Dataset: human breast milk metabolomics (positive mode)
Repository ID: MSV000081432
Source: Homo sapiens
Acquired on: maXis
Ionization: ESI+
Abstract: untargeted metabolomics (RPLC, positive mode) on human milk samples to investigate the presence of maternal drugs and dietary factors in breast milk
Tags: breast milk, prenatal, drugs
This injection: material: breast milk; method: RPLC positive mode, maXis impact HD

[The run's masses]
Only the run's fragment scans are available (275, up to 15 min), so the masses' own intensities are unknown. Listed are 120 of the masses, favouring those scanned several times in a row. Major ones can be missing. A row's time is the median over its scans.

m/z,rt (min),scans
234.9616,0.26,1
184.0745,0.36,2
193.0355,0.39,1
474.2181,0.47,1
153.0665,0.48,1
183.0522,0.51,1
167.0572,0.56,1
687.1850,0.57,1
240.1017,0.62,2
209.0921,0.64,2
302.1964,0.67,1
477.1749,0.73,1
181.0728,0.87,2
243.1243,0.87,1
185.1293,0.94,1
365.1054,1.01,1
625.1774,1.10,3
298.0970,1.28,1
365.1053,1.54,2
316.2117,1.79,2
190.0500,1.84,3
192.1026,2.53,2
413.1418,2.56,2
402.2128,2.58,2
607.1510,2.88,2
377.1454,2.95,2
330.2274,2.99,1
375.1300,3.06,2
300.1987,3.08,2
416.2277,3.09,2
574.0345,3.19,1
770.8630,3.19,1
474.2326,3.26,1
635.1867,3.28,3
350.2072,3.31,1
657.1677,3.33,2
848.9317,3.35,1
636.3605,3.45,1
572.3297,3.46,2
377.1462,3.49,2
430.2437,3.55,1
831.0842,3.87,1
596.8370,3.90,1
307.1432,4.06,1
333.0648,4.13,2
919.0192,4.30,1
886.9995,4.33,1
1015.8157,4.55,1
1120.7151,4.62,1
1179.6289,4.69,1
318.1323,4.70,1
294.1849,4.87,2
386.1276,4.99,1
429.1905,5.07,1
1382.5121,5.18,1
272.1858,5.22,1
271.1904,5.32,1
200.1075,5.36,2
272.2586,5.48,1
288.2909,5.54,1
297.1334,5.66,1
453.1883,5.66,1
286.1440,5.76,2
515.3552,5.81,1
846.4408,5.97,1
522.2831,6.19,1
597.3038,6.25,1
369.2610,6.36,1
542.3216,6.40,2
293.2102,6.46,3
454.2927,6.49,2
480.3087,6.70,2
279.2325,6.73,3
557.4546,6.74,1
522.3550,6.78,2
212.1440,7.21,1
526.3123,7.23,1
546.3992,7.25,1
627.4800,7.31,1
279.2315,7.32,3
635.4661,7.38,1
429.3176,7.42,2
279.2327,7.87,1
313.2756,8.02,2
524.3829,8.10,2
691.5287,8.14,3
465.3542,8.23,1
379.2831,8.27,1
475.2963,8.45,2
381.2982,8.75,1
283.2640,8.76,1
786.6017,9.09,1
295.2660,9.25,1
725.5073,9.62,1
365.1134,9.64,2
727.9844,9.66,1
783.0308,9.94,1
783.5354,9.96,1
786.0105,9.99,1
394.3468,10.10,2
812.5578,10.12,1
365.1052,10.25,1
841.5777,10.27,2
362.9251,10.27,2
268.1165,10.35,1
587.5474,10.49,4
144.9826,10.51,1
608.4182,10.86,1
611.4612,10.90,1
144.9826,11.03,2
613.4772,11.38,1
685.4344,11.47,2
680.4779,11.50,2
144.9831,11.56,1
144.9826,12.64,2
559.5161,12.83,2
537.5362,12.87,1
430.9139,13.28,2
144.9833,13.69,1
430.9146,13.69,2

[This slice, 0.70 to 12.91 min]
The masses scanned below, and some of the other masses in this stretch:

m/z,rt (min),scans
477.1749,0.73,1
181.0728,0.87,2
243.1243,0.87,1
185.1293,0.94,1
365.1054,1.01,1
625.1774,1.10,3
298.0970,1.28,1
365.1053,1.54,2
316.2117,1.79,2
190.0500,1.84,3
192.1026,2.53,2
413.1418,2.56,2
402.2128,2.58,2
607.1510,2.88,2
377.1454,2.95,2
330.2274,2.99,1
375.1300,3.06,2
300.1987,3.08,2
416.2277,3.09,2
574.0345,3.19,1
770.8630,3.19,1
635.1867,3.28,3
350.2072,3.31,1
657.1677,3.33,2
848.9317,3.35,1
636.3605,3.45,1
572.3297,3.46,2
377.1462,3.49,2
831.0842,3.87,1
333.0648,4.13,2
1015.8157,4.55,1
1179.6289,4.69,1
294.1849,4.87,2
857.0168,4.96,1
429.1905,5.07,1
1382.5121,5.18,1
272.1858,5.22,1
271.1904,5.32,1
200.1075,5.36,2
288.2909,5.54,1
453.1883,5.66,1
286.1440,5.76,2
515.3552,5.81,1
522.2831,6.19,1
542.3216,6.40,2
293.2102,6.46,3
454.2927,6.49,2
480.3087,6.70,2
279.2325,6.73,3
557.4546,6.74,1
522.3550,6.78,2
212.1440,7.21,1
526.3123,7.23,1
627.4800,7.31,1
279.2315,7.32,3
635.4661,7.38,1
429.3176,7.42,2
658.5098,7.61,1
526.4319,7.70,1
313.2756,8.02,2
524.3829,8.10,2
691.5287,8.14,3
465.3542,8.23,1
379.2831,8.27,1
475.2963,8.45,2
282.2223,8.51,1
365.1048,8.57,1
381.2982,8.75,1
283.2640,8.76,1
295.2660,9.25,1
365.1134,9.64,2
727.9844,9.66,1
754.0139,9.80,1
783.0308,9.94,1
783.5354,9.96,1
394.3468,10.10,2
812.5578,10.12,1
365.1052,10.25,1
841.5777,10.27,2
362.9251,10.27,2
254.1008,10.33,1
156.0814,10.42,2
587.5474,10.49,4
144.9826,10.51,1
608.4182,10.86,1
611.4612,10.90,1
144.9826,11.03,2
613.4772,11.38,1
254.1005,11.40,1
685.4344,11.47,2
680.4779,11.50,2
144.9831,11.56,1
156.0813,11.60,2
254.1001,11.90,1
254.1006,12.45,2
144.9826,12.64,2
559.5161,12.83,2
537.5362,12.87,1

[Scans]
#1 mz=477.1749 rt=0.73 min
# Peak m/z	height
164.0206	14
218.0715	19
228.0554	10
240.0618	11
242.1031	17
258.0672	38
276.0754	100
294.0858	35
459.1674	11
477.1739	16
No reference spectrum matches. No confident formula. Precursor loses H2O to 459.1674.

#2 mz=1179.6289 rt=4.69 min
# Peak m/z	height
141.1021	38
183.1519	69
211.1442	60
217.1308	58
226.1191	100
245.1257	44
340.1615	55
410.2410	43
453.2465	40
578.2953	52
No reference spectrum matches. No confident formula.

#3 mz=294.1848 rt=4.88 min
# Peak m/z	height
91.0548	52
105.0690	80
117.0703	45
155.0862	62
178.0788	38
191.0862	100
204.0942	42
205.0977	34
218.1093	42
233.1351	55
Likely Amitriptylinoxide, C[N+](C)([O-])CCC=C1c2ccccc2CCc2ccccc21 (C20H23NO, [M+H]+). Confidence 0.76.
Assigned peaks: 91.0548 C7H7+ benzyl/tropylium; 105.0690 C8H9+; 117.0703 C9H9+; 155.0862 C12H11+; 191.0862 C15H11+; 233.1351 C18H17+ (*CCC=C1c2ccccc2CCc2ccccc21)
Candidates for C20H23NO [M+H]+, with the chance of each: Amitriptylinoxide, C[N+](C)([O-])CCC=C1c2ccccc2CCc2ccccc21: 76%; OCCNCCC=C1c2ccccc2CCc2ccccc21 (in silico): 3%; other: 21%

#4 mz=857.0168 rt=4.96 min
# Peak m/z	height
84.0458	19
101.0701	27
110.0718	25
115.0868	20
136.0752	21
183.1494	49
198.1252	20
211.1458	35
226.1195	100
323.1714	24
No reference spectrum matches. No confident formula. Small ions: 115.0868 C5H11N2O+, 101.0701 C4H9N2O+, 84.0458 C4H6NO+. Often a marker: 84.0458 (glutamate or glutamine fragment); isomers are possible.

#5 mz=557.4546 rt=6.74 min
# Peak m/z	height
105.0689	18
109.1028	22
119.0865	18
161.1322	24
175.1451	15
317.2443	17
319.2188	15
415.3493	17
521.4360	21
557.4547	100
Tentative composition C36H61O4+. A better scan would help confirm this. Confidence 0.79.
Assigned peaks: 105.0689 C8H9+; 109.1028 C8H13+; 119.0865 C9H11+; 161.1322 C12H17+; 521.4360 C36H57O2+ (2 H2O lost); 557.4547 C36H61O4+ precursor

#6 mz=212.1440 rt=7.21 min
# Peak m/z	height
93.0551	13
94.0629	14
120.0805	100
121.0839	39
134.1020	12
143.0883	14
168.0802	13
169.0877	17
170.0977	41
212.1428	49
Ion C15H18N+, likely [M+H]+ of C15H17N; structure open.

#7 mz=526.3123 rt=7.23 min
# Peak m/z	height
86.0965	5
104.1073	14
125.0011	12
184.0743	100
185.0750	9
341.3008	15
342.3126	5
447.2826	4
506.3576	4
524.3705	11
Probably LPS 18:0, C24H48NO9P, as [M+H]+. Confidence 0.73.
Assigned peaks: 86.0965 C5H12N+; 104.1073 C5H14NO+; 125.0011 C2H6O4P+; 184.0743 C5H15NO4P+

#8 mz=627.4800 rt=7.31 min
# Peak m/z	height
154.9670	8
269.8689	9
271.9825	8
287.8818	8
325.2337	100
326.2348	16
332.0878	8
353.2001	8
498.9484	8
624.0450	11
Tentatively the lipid MG 14:0 (C17H34O4, [2M+Na]+). Another ion of the same compound would help confirm this. Confidence 0.66.
Assigned peaks: 325.2337 C17H34NaO4+

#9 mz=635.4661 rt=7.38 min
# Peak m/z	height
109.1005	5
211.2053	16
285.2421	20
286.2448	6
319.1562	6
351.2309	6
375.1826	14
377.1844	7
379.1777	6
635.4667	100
Tentative composition C34H68O8P+.

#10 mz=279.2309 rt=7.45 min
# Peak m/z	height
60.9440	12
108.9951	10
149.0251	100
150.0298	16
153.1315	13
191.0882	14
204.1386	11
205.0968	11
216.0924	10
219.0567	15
Tentative composition C18H31O2+. A better scan would help confirm this. Some main peaks are unassigned, so the spectrum may be mixed.

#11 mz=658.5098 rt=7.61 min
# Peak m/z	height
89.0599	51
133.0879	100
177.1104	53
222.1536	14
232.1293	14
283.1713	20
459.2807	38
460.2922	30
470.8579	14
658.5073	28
Tentative composition C33H72NO11+. A better scan would help confirm this.

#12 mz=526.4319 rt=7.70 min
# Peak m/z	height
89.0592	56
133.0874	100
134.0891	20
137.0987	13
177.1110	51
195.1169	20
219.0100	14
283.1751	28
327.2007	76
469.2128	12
Ion C27H60NO8+, likely [M+NH4]+ of C27H56O8; structure open. A better scan would help confirm this. Confidence 0.90.
Assigned peaks: 195.1169 C15H15+; 283.1751 C12H27O7+; 327.2007 C14H31O8+
Candidates for C27H56O8 [M+NH4]+, with the chance of each: CCCCCCCCCCCCCOCCOCCOCCOCCOCCOCCOCCO: 14%; CCCCCCCCCCCC(C)OCCOCCOCCOCCOCCOCCOCCO (in silico): 8%; other: 78%

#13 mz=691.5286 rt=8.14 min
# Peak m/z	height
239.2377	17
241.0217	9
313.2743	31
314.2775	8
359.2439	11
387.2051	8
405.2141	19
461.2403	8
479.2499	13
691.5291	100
Tentative composition C38H76O8P+.

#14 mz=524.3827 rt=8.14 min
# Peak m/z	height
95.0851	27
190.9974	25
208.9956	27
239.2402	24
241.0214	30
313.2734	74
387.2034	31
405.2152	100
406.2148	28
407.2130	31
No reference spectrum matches. No confident formula.

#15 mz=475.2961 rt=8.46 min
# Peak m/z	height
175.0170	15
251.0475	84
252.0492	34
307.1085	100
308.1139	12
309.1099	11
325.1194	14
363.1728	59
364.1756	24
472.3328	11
Ion C28H44O4P+, likely [M+H]+ of C28H43O4P; structure open. A better scan would help confirm this. Confidence 0.87.
Assigned peaks: 307.1085 C16H20O4P+; 363.1728 C20H28O4P+
Candidates for C28H43O4P [M+H]+, with the chance of each: bis(2,4-ditert-butylphenyl) hydrogen phosphate, CC(C)(C)c1ccc(OP(=O)(O)Oc2ccc(C(C)(C)C)cc2C(C)(C)C)c(C(C)(C)C)c1: 47%; other: 53%

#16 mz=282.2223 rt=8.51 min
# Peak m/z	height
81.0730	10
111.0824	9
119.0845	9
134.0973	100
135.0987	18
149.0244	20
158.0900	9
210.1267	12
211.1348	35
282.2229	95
Ion C20H28N+, likely [M+H]+ of C20H27N; structure open. Confidence 0.77.
Assigned peaks: 119.0845 C9H11+; 134.0973 C9H12N+; 210.1267 C15H16N+ (C5H12 lost); 282.2229 C20H28N+ precursor
Candidates for C20H27N [M+H]+, with the chance of each: DBDPA, CC(C)(C)c1ccc(Nc2ccc(C(C)(C)C)cc2)cc1: 45%; N-phenyl-4-(2,4,4-trimethylpentan-2-yl)aniline, CC(C)(C)CC(C)(C)c1ccc(Nc2ccccc2)cc1: 26%; other: 29%

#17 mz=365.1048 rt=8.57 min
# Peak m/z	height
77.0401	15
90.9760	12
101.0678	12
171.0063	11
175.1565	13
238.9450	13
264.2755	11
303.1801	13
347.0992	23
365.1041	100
Tentative composition C12H22NaO11+. A better scan would help confirm this.

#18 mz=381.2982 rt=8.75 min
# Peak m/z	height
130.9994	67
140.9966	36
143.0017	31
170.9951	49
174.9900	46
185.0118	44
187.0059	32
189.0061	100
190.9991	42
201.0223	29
The ion is C21H42NaO4+. Another ion of the same compound would help confirm this. Some main peaks are unassigned, so the spectrum may be mixed.

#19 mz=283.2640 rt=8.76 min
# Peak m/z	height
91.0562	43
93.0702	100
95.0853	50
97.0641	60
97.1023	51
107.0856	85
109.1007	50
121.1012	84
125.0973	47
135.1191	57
Ion C18H35O2+, likely [M+H]+ of C18H34O2; structure open. Confidence 0.85.
Assigned peaks: 91.0562 C7H7+; 93.0702 C7H9+; 95.0853 C7H11+; 97.0641 C6H9O+; 97.1023 C7H13+; 107.0856 C8H11+; 109.1007 C8H13+; 121.1012 C9H13+; 125.0973 C8H13O+

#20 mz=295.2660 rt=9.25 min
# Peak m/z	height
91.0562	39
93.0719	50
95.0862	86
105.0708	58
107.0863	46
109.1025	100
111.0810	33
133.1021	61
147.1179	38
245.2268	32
Probably FA 18:2 methyl ester, C19H34O2, as [M+H]+. Confidence 0.76.
Assigned peaks: 93.0719 C7H9+; 95.0862 C7H11+; 105.0708 C8H9+; 107.0863 C8H11+; 109.1025 C8H13+; 111.0810 C7H11O+; 133.1021 C10H13+; 147.1179 C11H15+; 245.2268 C18H29+

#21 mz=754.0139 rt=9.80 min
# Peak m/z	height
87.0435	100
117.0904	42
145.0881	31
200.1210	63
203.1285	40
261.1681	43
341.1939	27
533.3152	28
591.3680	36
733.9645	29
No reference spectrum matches. No confident formula. Small ions: 87.0435 C4H7O2+.

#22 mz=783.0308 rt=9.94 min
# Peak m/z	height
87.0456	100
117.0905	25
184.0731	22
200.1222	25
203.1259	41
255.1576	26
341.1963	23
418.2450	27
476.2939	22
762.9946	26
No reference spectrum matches. No confident formula. Small ions: 87.0456 C4H7O2+.

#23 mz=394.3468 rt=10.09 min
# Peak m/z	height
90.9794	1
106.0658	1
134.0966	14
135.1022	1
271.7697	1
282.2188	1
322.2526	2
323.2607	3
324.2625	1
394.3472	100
Ion C28H44N+, likely [M+H]+ of C28H43N; structure open. A better scan would help confirm this. Confidence 0.92.
Assigned peaks: 106.0658 C7H8N+; 134.0966 C9H12N+; 322.2526 C23H32N+ (C5H12 lost); 394.3472 C28H44N+ precursor

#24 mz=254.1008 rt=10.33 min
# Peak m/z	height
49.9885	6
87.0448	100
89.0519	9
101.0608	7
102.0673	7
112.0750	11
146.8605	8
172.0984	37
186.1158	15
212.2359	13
[M+Na]+ of C10H17NO5; best candidate, uncertain: 2-[acetyl(2-acetyloxyethyl)amino]ethyl acetate, CC(=O)OCCN(CCOC(C)=O)C(C)=O. A better scan would help confirm this. Confidence 0.59.
Assigned peaks: 87.0448 C4H7O2+; 101.0608 C5H9O2+; 172.0984 C8H14NO3+ (C2H3NaO2 lost)
Candidates for C10H17NO5 [M+Na]+, with the chance of each: 2-[acetyl(2-acetyloxyethyl)amino]ethyl acetate, CC(=O)OCCN(CCOC(C)=O)C(C)=O: 59%; other: 41%

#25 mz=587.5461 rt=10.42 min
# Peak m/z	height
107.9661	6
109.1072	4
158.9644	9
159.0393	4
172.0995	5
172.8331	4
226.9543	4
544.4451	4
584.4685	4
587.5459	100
Tentative composition C36H72N2NaO2+. Another ion of the same compound would help confirm this.

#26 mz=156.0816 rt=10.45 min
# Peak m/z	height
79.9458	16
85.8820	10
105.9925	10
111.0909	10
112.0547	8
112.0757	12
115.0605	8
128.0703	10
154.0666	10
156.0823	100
Tentative composition C11H10N+. A better scan would help confirm this.

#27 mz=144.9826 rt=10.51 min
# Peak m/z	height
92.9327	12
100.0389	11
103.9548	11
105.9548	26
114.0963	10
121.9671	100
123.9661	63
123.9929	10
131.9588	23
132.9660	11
Likely inorganic or metal-containing ion. Confidence 0.80.

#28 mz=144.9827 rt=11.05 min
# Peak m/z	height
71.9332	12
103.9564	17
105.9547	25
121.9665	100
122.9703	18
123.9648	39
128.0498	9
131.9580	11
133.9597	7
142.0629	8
Likely inorganic or metal-containing ion. Confidence 0.80.

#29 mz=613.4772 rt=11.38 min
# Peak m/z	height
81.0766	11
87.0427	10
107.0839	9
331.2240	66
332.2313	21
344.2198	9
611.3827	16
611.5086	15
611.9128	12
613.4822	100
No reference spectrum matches. No confident formula. Small ions: 87.0427 C4H7O2+.

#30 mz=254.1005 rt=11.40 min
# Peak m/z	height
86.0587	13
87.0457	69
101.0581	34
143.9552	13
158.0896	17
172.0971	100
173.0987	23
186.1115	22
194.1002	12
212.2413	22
[M+Na]+ of C10H17NO5; best candidate, uncertain: 2-[acetyl(2-acetyloxyethyl)amino]ethyl acetate, CC(=O)OCCN(CCOC(C)=O)C(C)=O. A better scan would help confirm this. Confidence 0.59.
Assigned peaks: 86.0587 C4H8NO+; 87.0457 C4H7O2+; 172.0971 C8H14NO3+ (C2H3NaO2 lost)
Candidates for C10H17NO5 [M+Na]+, with the chance of each: 2-[acetyl(2-acetyloxyethyl)amino]ethyl acetate, CC(=O)OCCN(CCOC(C)=O)C(C)=O: 59%; other: 41%

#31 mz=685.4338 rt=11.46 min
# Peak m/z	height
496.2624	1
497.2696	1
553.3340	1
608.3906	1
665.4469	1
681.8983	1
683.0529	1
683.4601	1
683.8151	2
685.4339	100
Tentative composition C42H63NaO4P+. Another ion of the same compound would help confirm this.

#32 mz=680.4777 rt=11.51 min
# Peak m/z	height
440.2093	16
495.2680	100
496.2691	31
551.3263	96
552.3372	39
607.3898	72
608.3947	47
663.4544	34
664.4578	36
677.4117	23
Tentative composition C42H67NO4P+. Confidence 0.86. Class: Organic phosphoric acids and derivatives.
Assigned peaks: 495.2680 C30H40O4P+; 551.3263 C34H48O4P+; 607.3898 C38H56O4P+ (C4H11N lost); 663.4544 C42H64O4P+ (NH3 lost); 664.4578 C41H63NO4P+ (CH4 lost)

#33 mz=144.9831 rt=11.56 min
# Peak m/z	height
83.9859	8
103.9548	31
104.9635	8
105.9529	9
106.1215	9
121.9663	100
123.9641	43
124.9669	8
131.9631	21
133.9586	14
Likely inorganic or metal-containing ion. Confidence 0.80.

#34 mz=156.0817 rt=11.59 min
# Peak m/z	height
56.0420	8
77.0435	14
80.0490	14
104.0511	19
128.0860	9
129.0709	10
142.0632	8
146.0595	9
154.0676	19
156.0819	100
Ion C11H10N+, likely [M+H]+ of C11H9N; structure open.

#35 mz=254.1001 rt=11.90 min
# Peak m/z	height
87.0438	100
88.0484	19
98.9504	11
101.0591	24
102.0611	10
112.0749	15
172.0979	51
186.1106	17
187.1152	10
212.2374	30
Tentative composition C10H17NNaO5+. Confidence 0.56.
Assigned peaks: 87.0438 C4H7O2+; 101.0591 C5H9O2+; 172.0979 C8H14NO3+ (C2H3NaO2 lost)
Candidates for C10H17NO5 [M+Na]+, with the chance of each: 2-[acetyl(2-acetyloxyethyl)amino]ethyl acetate, CC(=O)OCCN(CCOC(C)=O)C(C)=O: 40%; other: 60%

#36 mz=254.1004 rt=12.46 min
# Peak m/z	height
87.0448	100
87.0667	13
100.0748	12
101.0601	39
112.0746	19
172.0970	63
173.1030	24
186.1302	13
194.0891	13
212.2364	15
[M+Na]+ of C10H17NO5; best candidate, uncertain: 2-[acetyl(2-acetyloxyethyl)amino]ethyl acetate, CC(=O)OCCN(CCOC(C)=O)C(C)=O. A better scan would help confirm this. Confidence 0.59.
Assigned peaks: 87.0448 C4H7O2+; 100.0748 C5H10NO+; 101.0601 C5H9O2+; 172.0970 C8H14NO3+ (C2H3NaO2 lost)
Candidates for C10H17NO5 [M+Na]+, with the chance of each: 2-[acetyl(2-acetyloxyethyl)amino]ethyl acetate, CC(=O)OCCN(CCOC(C)=O)C(C)=O: 59%; other: 41%

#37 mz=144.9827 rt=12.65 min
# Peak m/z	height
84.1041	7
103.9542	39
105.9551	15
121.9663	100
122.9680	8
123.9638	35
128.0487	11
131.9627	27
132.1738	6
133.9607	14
Likely inorganic or metal-containing ion. Confidence 0.80.

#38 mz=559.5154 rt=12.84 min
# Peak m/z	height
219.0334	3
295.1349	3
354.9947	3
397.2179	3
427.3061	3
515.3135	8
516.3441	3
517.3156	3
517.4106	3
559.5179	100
Tentative composition C34H68N2NaO2+. Another ion of the same compound would help confirm this.

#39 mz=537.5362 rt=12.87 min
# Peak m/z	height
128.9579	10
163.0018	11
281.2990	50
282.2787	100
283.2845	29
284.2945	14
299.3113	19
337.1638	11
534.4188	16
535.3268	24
Tentative composition C34H69N2O2+. Confidence 0.52.
Assigned peaks: 281.2990 C18H37N2+; 282.2787 C18H36NO+; 284.2945 C18H38NO+
Candidates for C34H68N2O2 [M+H]+, with the chance of each: N-[2-(hexadecanoylamino)ethyl]hexadecanamide, CCCCCCCCCCCCCCCC(=O)NCCNC(=O)CCCCCCCCCCCCCCC: 23%; 2-hexyl-N-[2-(2-hexyldecanoylamino)ethyl]decanamide, CCCCCCCCC(CCCCCC)C(=O)NCCNC(=O)C(CCCCCC)CCCCCCCC: 4%; other: 73%

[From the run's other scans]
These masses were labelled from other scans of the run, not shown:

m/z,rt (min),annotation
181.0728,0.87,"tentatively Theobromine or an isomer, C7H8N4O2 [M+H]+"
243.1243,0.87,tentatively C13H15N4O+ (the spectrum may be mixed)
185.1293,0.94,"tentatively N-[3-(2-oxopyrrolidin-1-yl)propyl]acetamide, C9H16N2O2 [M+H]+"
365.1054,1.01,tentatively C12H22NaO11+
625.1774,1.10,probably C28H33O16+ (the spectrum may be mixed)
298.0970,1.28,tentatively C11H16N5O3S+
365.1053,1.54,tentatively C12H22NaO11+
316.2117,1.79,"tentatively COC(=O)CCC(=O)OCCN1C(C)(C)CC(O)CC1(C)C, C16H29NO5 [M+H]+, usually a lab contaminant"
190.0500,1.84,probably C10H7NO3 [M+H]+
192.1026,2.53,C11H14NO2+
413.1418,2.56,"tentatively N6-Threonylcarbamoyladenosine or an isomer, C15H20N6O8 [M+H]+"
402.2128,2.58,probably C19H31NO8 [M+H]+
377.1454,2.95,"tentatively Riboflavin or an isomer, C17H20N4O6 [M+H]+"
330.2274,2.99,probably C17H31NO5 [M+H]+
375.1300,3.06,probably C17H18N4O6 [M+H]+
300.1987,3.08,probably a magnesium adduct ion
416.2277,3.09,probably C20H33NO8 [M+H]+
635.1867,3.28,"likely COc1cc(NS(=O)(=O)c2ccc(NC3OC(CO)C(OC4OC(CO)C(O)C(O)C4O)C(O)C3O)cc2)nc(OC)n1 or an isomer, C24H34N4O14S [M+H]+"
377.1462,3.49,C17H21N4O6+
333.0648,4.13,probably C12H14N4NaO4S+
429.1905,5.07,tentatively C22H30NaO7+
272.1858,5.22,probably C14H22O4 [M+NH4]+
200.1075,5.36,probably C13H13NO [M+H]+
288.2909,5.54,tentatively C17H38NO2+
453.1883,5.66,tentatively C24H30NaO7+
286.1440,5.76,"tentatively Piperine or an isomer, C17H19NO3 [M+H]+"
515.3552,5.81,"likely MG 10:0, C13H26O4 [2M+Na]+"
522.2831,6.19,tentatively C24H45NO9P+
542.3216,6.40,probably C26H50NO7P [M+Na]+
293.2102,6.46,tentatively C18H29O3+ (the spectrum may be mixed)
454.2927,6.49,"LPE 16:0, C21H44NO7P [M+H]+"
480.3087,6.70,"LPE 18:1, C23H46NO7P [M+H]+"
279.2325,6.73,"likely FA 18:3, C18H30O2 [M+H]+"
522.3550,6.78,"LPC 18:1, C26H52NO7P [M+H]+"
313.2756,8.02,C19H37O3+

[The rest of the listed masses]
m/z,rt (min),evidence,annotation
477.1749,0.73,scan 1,unassigned
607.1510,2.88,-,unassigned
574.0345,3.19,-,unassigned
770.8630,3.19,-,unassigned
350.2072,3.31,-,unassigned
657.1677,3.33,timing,probably [M+Na]+ of the molecule that gives 635.1867 (C24H34N4O14S)
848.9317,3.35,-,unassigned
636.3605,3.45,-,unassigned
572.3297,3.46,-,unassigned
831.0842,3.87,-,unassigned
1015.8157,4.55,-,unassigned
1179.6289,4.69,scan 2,unassigned
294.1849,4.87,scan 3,"likely Amitriptylinoxide, C20H23NO [M+H]+"
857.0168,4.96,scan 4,unassigned
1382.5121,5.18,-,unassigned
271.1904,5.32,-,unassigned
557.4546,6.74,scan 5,tentatively C36H61O4+
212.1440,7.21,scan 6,probably C15H17N [M+H]+
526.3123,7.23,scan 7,"likely LPS 18:0, C24H48NO9P [M+H]+"
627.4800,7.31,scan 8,"tentatively MG 14:0, C17H34O4 [2M+Na]+"
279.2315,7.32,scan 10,tentatively C18H31O2+ (the spectrum may be mixed)
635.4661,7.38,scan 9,tentatively C34H68O8P+
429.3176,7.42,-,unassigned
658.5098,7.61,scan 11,tentatively C33H72NO11+
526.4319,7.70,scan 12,probably C27H56O8 [M+NH4]+
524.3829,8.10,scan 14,unassigned
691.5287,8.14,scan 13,tentatively C38H76O8P+
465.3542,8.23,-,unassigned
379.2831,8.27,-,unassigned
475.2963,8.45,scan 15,probably C28H43O4P [M+H]+
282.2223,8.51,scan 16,probably C20H27N [M+H]+
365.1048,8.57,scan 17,tentatively C12H22NaO11+
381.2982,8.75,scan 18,probably C21H42NaO4+ (the spectrum may be mixed)
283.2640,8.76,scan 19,probably C18H34O2 [M+H]+
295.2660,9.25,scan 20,"likely FA 18:2 methyl ester, C19H34O2 [M+H]+"
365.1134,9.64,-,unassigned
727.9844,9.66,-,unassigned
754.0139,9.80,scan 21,unassigned
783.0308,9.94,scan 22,unassigned
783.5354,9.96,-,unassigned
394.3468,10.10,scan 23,probably C28H43N [M+H]+
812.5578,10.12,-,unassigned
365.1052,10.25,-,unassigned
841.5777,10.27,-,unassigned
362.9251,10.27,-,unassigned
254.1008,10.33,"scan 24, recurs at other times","tentatively 2-[acetyl(2-acetyloxyethyl)amino]ethyl acetate, C10H17NO5 [M+Na]+, usually a lab contaminant (perhaps background, or a peak's tail)"
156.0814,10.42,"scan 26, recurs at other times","tentatively C11H10N+ (perhaps background, or a peak's tail)"
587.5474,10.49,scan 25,tentatively C36H72N2NaO2+
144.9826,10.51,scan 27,probably an inorganic or metal-containing ion
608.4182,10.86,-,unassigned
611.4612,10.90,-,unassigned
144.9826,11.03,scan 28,probably an inorganic or metal-containing ion
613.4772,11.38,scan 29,unassigned
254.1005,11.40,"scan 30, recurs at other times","tentatively 2-[acetyl(2-acetyloxyethyl)amino]ethyl acetate, C10H17NO5 [M+Na]+, usually a lab contaminant (perhaps background, or a peak's tail)"
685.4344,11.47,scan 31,tentatively C42H63NaO4P+
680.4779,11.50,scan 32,tentatively C42H67NO4P+
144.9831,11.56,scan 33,probably an inorganic or metal-containing ion
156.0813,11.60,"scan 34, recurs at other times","probably C11H9N [M+H]+ (perhaps background, or a peak's tail)"
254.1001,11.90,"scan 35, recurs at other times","tentatively C10H17NNaO5+ (perhaps background, or a peak's tail)"
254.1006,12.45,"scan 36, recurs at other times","tentatively 2-[acetyl(2-acetyloxyethyl)amino]ethyl acetate, C10H17NO5 [M+Na]+, usually a lab contaminant (perhaps background, or a peak's tail)"
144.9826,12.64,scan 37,probably an inorganic or metal-containing ion
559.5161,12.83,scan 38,tentatively C34H68N2NaO2+
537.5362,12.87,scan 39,tentatively C34H69N2O2+

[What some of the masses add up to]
- At 3.28 min, 2 masses probably come from one molecule, likely COc1cc(NS(=O)(=O)c2ccc(NC3OC(CO)C(OC4OC(CO)C(O)C(O)C4O)C(O)C3O)cc2)nc(OC)n1 or an isomer (C24H34N4O14S): 635.1867 [M+H]+ and 657.1677 [M+Na]+.